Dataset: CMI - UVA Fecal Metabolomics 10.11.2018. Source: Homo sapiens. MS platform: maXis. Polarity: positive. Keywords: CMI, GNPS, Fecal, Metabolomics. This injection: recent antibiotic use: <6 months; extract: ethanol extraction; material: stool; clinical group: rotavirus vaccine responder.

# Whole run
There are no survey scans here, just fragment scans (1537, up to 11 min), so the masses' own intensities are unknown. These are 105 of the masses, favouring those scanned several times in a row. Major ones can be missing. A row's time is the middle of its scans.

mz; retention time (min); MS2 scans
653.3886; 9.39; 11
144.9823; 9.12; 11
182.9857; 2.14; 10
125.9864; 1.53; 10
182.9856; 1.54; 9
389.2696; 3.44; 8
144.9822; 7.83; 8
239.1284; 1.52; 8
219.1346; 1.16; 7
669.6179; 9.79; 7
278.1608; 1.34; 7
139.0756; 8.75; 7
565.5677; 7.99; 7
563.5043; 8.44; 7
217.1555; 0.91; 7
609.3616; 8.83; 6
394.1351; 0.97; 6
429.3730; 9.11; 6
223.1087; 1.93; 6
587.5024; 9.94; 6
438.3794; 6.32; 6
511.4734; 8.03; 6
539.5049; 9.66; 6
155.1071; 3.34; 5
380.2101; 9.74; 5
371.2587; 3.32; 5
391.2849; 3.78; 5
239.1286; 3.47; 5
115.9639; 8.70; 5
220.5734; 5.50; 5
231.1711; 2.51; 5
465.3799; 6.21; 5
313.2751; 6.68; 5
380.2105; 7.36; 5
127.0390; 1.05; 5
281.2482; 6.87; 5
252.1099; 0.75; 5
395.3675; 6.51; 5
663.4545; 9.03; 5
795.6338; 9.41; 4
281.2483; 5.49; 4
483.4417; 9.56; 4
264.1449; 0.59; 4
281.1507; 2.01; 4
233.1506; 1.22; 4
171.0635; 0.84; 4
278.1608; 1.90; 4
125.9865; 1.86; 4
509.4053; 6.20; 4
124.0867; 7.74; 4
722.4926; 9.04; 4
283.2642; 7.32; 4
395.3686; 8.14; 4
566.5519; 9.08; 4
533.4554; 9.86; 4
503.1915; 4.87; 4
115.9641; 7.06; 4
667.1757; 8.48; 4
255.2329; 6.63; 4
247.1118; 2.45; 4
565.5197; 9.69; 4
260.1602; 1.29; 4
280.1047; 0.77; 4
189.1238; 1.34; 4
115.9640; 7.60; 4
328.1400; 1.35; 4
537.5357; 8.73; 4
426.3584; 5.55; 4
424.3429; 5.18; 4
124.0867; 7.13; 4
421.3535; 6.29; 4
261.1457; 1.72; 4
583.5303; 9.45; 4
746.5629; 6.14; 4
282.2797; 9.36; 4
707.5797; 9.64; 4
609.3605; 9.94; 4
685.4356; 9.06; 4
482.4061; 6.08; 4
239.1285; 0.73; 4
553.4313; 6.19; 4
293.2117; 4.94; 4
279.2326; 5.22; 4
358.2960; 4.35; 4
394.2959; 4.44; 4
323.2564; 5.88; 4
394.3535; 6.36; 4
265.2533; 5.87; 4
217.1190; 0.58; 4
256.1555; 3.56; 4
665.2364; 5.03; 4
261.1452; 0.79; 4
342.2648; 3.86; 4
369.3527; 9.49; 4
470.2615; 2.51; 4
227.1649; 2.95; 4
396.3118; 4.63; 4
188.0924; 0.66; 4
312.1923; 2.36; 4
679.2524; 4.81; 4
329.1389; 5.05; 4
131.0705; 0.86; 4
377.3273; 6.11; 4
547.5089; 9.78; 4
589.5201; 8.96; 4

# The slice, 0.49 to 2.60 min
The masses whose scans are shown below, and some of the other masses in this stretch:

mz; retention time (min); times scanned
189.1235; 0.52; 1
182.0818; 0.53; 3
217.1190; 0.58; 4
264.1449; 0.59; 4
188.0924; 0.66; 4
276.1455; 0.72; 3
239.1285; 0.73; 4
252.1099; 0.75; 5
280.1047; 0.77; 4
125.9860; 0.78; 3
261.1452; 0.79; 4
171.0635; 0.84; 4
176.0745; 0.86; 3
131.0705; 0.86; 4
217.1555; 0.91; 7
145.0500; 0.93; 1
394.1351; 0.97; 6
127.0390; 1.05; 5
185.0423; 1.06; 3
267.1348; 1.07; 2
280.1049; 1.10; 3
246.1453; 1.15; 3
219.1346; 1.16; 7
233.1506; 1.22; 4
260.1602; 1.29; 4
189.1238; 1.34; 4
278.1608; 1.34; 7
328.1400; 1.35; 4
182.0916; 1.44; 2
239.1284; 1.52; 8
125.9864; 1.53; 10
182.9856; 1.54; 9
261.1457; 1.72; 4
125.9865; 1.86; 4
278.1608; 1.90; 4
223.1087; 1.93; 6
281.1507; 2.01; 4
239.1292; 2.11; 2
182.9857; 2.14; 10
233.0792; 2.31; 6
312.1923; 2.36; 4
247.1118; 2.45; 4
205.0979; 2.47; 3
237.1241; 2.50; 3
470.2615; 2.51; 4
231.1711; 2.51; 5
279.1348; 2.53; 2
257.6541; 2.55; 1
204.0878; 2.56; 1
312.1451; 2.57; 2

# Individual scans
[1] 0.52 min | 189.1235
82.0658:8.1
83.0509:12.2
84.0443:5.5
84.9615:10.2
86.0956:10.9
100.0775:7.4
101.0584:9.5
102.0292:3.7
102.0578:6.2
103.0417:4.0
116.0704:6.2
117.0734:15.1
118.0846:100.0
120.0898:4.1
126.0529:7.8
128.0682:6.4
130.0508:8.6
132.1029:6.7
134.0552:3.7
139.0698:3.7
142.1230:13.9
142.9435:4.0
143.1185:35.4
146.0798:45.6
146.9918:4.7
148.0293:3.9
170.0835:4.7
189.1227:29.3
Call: Ion C8H17N2O3+, likely [M+H]+ of C8H16N2O3; structure open. Much of the strong signal is not assigned to this ion.

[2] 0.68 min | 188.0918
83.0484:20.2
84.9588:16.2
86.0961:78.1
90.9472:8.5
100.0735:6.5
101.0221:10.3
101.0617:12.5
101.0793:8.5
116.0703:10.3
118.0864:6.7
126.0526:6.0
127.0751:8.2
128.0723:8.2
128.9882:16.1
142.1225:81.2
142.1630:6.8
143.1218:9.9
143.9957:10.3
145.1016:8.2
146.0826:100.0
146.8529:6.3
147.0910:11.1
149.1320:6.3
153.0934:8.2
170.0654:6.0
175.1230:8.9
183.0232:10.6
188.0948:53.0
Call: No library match. No confident formula. By mass alone: 127.0751 C7H11O2+, 118.0864 C5H12NO2+, 116.0703 C5H10NO2+, 86.0961 C5H12N+. Possible markers: 86.0961 (leucine or isoleucine immonium).

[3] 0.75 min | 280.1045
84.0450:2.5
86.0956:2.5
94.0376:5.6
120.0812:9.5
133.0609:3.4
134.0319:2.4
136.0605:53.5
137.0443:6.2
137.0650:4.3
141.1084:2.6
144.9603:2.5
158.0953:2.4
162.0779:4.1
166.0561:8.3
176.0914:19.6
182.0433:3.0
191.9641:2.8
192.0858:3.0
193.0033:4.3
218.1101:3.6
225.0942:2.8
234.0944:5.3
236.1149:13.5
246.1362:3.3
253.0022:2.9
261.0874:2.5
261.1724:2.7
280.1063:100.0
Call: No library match. Formula candidates: C11H14N5O4+, score 0.87. The first would be C11H13N5O4 as [M+H]+. Assuming C11H14N5O4+: assigned product ions: 236.1149 C10H14N5O2+, 162.0779 C7H8N5+, 136.0605 C4H10NO4+, 133.0609 C4H9N2O3+, 120.0812 C8H10N+, 84.0450 C4H6NO+. Precursor loses CO2 to 236.1149.

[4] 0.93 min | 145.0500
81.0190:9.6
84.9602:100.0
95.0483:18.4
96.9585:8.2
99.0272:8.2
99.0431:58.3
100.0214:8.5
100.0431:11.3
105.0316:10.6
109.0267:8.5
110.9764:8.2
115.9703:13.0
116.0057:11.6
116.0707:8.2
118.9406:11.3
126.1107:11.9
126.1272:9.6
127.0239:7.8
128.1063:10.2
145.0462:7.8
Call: Best ion formula, uncertain: C6H9O4+. Much of the strong signal is not assigned to this ion.

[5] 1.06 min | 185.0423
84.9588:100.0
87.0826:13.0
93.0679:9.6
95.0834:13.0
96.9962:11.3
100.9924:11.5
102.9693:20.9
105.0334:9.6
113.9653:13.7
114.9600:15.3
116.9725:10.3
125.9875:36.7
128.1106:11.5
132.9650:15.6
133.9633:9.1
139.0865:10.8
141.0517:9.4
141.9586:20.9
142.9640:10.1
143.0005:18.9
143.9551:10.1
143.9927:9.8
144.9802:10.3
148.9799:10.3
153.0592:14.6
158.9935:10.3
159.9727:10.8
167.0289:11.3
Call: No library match. No confident formula.

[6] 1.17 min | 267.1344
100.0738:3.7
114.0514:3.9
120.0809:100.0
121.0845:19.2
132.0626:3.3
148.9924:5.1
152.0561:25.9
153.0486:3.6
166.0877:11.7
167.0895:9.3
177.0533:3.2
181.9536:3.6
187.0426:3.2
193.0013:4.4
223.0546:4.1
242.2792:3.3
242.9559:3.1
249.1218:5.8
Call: Best ion formula, uncertain: C13H19N2O4+. Class: Carboxylic acids and derivatives.
Fragment ions:
- 120.0809: C8H10N+

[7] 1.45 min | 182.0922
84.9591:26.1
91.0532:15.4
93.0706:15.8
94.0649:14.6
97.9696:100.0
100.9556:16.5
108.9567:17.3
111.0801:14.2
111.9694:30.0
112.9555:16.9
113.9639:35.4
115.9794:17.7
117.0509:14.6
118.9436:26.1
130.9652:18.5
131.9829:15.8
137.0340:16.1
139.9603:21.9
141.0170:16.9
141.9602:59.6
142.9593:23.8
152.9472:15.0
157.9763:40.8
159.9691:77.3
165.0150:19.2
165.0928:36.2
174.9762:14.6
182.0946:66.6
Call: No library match. No confident formula. Precursor loses C2H7N to 137.0340. By mass alone: 111.0801 C7H11O+, 94.0649 C6H8N+.

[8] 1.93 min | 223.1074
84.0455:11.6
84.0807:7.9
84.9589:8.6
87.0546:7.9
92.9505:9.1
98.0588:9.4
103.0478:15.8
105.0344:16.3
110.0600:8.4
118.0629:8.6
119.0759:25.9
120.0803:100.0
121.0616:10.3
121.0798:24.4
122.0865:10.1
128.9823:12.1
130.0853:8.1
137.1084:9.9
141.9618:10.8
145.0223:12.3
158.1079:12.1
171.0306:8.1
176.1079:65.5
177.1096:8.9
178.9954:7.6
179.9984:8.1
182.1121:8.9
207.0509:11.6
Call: Best ion formula, uncertain: C11H15N2O3+. This scan alone may not settle the call.

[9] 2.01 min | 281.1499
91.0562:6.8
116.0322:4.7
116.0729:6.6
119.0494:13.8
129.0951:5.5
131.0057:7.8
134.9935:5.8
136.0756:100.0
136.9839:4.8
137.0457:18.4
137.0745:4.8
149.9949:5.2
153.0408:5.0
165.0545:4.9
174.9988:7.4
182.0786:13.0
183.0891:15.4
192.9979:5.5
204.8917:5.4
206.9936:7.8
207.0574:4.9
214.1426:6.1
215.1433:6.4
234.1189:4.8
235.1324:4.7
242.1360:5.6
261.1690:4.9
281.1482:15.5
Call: Ion C14H21N2O4+, likely [M+H]+ of C14H20N2O4; structure open. Class: Carboxylic acids and derivatives.
Fragment ions:
- 281.1482: precursor
- 183.0891: C9H13NO3+•
- 165.0545: C9H9O3+
- 136.0756: C8H10NO+
- 119.0494: C8H7O+

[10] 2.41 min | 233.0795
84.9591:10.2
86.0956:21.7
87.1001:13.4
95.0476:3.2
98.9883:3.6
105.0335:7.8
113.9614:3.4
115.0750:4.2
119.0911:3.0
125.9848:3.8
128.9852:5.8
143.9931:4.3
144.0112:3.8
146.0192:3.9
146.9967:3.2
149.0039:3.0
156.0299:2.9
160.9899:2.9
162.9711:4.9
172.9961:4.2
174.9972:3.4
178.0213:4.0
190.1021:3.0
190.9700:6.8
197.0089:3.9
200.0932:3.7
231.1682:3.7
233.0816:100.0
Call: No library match. No confident formula. By mass alone: 115.0750 C6H11O2+.

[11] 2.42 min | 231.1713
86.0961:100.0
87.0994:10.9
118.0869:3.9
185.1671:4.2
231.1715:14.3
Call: [M+H]+ of C11H22N2O3; probably ValylIsoleucine, CCC(C)C(NC(=O)C(N)C(C)C)C(=O)O or a near isomer. Class: Carboxylic acids and derivatives. This scan alone may not settle the call.
Fragment ions:
- 231.1715: precursor
- 86.0961: C5H12N+

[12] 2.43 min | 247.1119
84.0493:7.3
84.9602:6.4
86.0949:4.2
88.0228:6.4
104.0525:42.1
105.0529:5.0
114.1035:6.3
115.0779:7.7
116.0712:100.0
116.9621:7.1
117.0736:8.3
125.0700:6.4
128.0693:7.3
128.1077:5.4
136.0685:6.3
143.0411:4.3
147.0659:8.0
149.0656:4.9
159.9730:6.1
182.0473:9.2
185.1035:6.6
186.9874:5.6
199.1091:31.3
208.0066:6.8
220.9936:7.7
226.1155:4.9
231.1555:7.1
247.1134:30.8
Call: Best ion formula, uncertain: C10H19N2O3S+. Class: Carboxylic acids and derivatives.
Candidates for C10H18N2O3S [M+H]+, with the chance of each:
- Methionylproline, CSCCC(N)C(=O)N1CCCC1C(=O)O (0.38)
- something else (0.62)
Fragment ions:
- 247.1134: precursor
- 128.1077: C7H14NO+
- 116.0712: C5H10NO2+
- 104.0525: C4H10NS+

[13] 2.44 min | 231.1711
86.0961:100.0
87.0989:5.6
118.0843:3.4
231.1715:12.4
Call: [M+H]+ of C11H22N2O3; probably ValylIsoleucine, CCC(C)C(NC(=O)C(N)C(C)C)C(=O)O or a near isomer. Class: Carboxylic acids and derivatives. This scan alone may not settle the call.
Fragment ions:
- 231.1715: precursor
- 86.0961: C5H12N+

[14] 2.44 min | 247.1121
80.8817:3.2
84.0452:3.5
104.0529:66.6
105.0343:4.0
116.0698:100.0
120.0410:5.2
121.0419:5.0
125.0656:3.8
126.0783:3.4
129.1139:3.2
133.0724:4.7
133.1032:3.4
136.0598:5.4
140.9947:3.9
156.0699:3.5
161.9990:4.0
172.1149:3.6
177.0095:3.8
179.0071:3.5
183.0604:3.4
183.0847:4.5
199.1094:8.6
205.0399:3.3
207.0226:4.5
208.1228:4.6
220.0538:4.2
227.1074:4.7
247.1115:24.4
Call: [M+H]+ of C10H18N2O3S; a weak lead is Methionylproline, CSCCC(N)C(=O)N1CCCC1C(=O)O or something close to it. Class: Carboxylic acids and derivatives. This scan alone may not settle the call.
Fragment ions:
- 247.1115: precursor
- 116.0698: C5H10NO2+
- 104.0529: C4H10NS+

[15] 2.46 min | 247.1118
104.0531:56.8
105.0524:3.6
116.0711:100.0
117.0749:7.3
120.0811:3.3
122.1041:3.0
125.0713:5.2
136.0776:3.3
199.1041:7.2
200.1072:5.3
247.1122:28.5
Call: [M+H]+ of C10H18N2O3S; probably Methionylproline, CSCCC(N)C(=O)N1CCCC1C(=O)O or a near isomer. This scan alone may not settle the call.
Fragment ions:
- 247.1122: precursor
- 125.0713: C6H9N2O+
- 116.0711: C5H10NO2+
- 104.0531: C4H10NS+

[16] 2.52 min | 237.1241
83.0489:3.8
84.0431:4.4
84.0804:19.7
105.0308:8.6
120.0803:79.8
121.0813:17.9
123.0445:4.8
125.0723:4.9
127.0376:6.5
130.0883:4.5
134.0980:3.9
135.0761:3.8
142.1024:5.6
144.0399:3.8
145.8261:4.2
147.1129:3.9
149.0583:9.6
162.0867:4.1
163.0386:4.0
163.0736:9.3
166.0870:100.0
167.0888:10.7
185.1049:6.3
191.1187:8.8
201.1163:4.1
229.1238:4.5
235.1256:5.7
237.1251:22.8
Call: [M+H]+ of C12H16N2O3; a weak lead is Ala-phe, CC(N)C(=O)NC(Cc1ccccc1)C(=O)O or something close to it. Class: Carboxylic acids and derivatives.
Candidates for C12H16N2O3 [M+H]+, with the chance of each:
- Ala-phe, CC(N)C(=O)NC(Cc1ccccc1)C(=O)O (0.42)
- beta-Ala-Phe, NCCC(=O)NC(Cc1ccccc1)C(=O)O (0.27)
- 2-(ethylcarbamoylamino)-3-phenylpropanoic acid, CCNC(=O)NC(Cc1ccccc1)C(=O)O (0.04)
- something else (0.27)
Fragment ions:
- 237.1251: precursor
- 191.1187: C11H15N2O+ loss of CH2O2
- 166.0870: C9H12NO2+ loss of C3H5NO
- 163.0386: C9H7O3+ loss of C3H10N2
- 123.0445: C7H7O2+
- 120.0803: C8H10N+
- 84.0804: C5H10N+

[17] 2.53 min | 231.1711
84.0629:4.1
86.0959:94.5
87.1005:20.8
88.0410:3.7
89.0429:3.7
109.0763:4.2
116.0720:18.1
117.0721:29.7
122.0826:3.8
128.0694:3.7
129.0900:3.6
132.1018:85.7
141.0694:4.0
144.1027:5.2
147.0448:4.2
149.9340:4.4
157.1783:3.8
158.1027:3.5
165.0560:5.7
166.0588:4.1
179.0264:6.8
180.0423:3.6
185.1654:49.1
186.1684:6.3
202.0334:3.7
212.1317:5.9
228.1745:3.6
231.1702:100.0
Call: Ion C11H23N2O3+, likely [M+H]+ of C11H22N2O3; structure open. This scan alone may not settle the call.
Fragment ions:
- 231.1702: precursor
- 185.1654: C10H21N2O+ loss of CH2O2
- 144.1027: C7H14NO2+ loss of C4H9NO
- 132.1018: C6H14NO2+ loss of C5H9NO
- 109.0763: C6H9N2+
- 86.0959: C5H12N+

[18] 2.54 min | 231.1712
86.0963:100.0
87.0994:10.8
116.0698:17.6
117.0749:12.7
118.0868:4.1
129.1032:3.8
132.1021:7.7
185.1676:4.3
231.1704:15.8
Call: Ion C11H23N2O3+, likely [M+H]+ of C11H22N2O3; structure open. Class: Carboxylic acids and derivatives. This scan alone may not settle the call.
Candidates for C11H22N2O3 [M+H]+, with the chance of each:
- Valylleucine, CC(C)CC(NC(=O)C(N)C(C)C)C(=O)O (0.07)
- ValylIsoleucine, CCC(C)C(NC(=O)C(N)C(C)C)C(=O)O (0.06)
- Leucylvaline, CC(C)CC(N)C(=O)NC(C(=O)O)C(C)C (0.05)
- CCCCNCC(=O)NC(C(=O)O)C(C)C (0.03)
- 2-(5-aminopentanoylamino)-4-methylpentanoic acid, CC(C)CC(NC(=O)CCCCN)C(=O)O (0.03)
- something else (0.76)
Fragment ions:
- 231.1704: precursor
- 132.1021: C6H14NO2+ loss of C5H9NO
- 118.0868: C5H12NO2+
- 116.0698: C5H10NO2+
- 86.0963: C5H12N+

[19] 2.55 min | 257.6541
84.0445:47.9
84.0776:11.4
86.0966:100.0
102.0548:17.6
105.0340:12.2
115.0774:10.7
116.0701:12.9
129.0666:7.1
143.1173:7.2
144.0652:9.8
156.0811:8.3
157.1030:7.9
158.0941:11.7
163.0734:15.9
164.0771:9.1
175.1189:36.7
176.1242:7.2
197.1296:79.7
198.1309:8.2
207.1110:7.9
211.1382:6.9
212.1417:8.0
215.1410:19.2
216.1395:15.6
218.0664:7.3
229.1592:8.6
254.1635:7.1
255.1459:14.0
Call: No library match. No confident formula.

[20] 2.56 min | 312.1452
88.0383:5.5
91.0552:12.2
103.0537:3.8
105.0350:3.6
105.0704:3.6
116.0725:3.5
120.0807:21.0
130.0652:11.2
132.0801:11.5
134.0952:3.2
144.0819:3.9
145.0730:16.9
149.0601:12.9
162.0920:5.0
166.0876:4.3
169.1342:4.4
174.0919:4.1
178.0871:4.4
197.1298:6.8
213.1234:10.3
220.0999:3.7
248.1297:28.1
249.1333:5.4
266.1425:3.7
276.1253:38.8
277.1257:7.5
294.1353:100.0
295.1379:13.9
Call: Composition C15H22NO6+; not identified further. This scan alone may not settle the call.

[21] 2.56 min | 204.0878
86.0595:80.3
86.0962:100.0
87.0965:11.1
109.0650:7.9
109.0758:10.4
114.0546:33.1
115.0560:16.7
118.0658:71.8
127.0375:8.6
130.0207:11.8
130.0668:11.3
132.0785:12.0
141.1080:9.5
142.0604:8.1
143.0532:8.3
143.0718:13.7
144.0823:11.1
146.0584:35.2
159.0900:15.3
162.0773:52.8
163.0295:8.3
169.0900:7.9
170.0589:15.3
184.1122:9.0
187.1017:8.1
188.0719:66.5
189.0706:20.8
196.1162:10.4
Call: Best ion formula, uncertain: C8H14NO5+. This scan alone may not settle the call.

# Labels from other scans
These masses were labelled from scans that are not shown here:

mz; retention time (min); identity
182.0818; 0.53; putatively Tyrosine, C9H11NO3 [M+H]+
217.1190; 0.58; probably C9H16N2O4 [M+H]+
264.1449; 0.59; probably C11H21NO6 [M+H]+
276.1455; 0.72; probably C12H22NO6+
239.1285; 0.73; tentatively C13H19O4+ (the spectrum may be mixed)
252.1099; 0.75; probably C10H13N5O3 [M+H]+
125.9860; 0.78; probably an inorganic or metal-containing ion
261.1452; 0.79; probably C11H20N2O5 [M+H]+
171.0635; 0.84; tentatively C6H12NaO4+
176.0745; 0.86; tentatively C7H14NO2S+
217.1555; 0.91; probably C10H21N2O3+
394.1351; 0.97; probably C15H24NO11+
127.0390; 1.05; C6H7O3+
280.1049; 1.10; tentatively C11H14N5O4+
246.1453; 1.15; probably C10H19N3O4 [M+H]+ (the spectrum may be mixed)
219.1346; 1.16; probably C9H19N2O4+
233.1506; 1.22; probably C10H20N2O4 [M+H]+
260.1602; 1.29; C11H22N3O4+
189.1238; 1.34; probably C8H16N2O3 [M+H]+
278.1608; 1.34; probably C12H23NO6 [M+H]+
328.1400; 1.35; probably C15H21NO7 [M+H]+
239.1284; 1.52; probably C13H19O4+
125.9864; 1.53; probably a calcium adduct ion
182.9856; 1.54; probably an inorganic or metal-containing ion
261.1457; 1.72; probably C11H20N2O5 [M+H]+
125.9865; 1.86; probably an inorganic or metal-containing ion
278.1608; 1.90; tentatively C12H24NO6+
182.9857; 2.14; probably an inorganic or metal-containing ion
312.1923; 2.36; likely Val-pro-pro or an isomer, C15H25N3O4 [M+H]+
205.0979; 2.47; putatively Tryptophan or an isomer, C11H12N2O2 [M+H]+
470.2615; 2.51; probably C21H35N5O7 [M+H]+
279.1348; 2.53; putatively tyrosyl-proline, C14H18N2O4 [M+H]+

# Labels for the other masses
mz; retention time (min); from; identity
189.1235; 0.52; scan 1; probably C8H16N2O3 [M+H]+ (the spectrum may be mixed)
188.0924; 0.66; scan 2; unassigned
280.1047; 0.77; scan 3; unassigned
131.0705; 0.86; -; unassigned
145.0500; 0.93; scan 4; tentatively C6H9O4+ (the spectrum may be mixed)
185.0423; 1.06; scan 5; unassigned
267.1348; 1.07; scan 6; tentatively C13H19N2O4+
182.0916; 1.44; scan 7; unassigned
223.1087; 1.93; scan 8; tentatively C11H15N2O3+
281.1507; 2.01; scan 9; probably C14H20N2O4 [M+H]+
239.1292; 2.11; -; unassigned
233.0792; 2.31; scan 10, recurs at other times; unassigned (perhaps background, or a peak's tail)
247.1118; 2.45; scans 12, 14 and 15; likely Methionylproline or an isomer, C10H18N2O3S [M+H]+
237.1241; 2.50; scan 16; tentatively Ala-phe or an isomer, C12H16N2O3 [M+H]+
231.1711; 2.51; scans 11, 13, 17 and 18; likely ValylIsoleucine or an isomer, C11H22N2O3 [M+H]+
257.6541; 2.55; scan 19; unassigned
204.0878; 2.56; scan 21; tentatively C8H14NO5+
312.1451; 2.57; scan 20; probably C15H22NO6+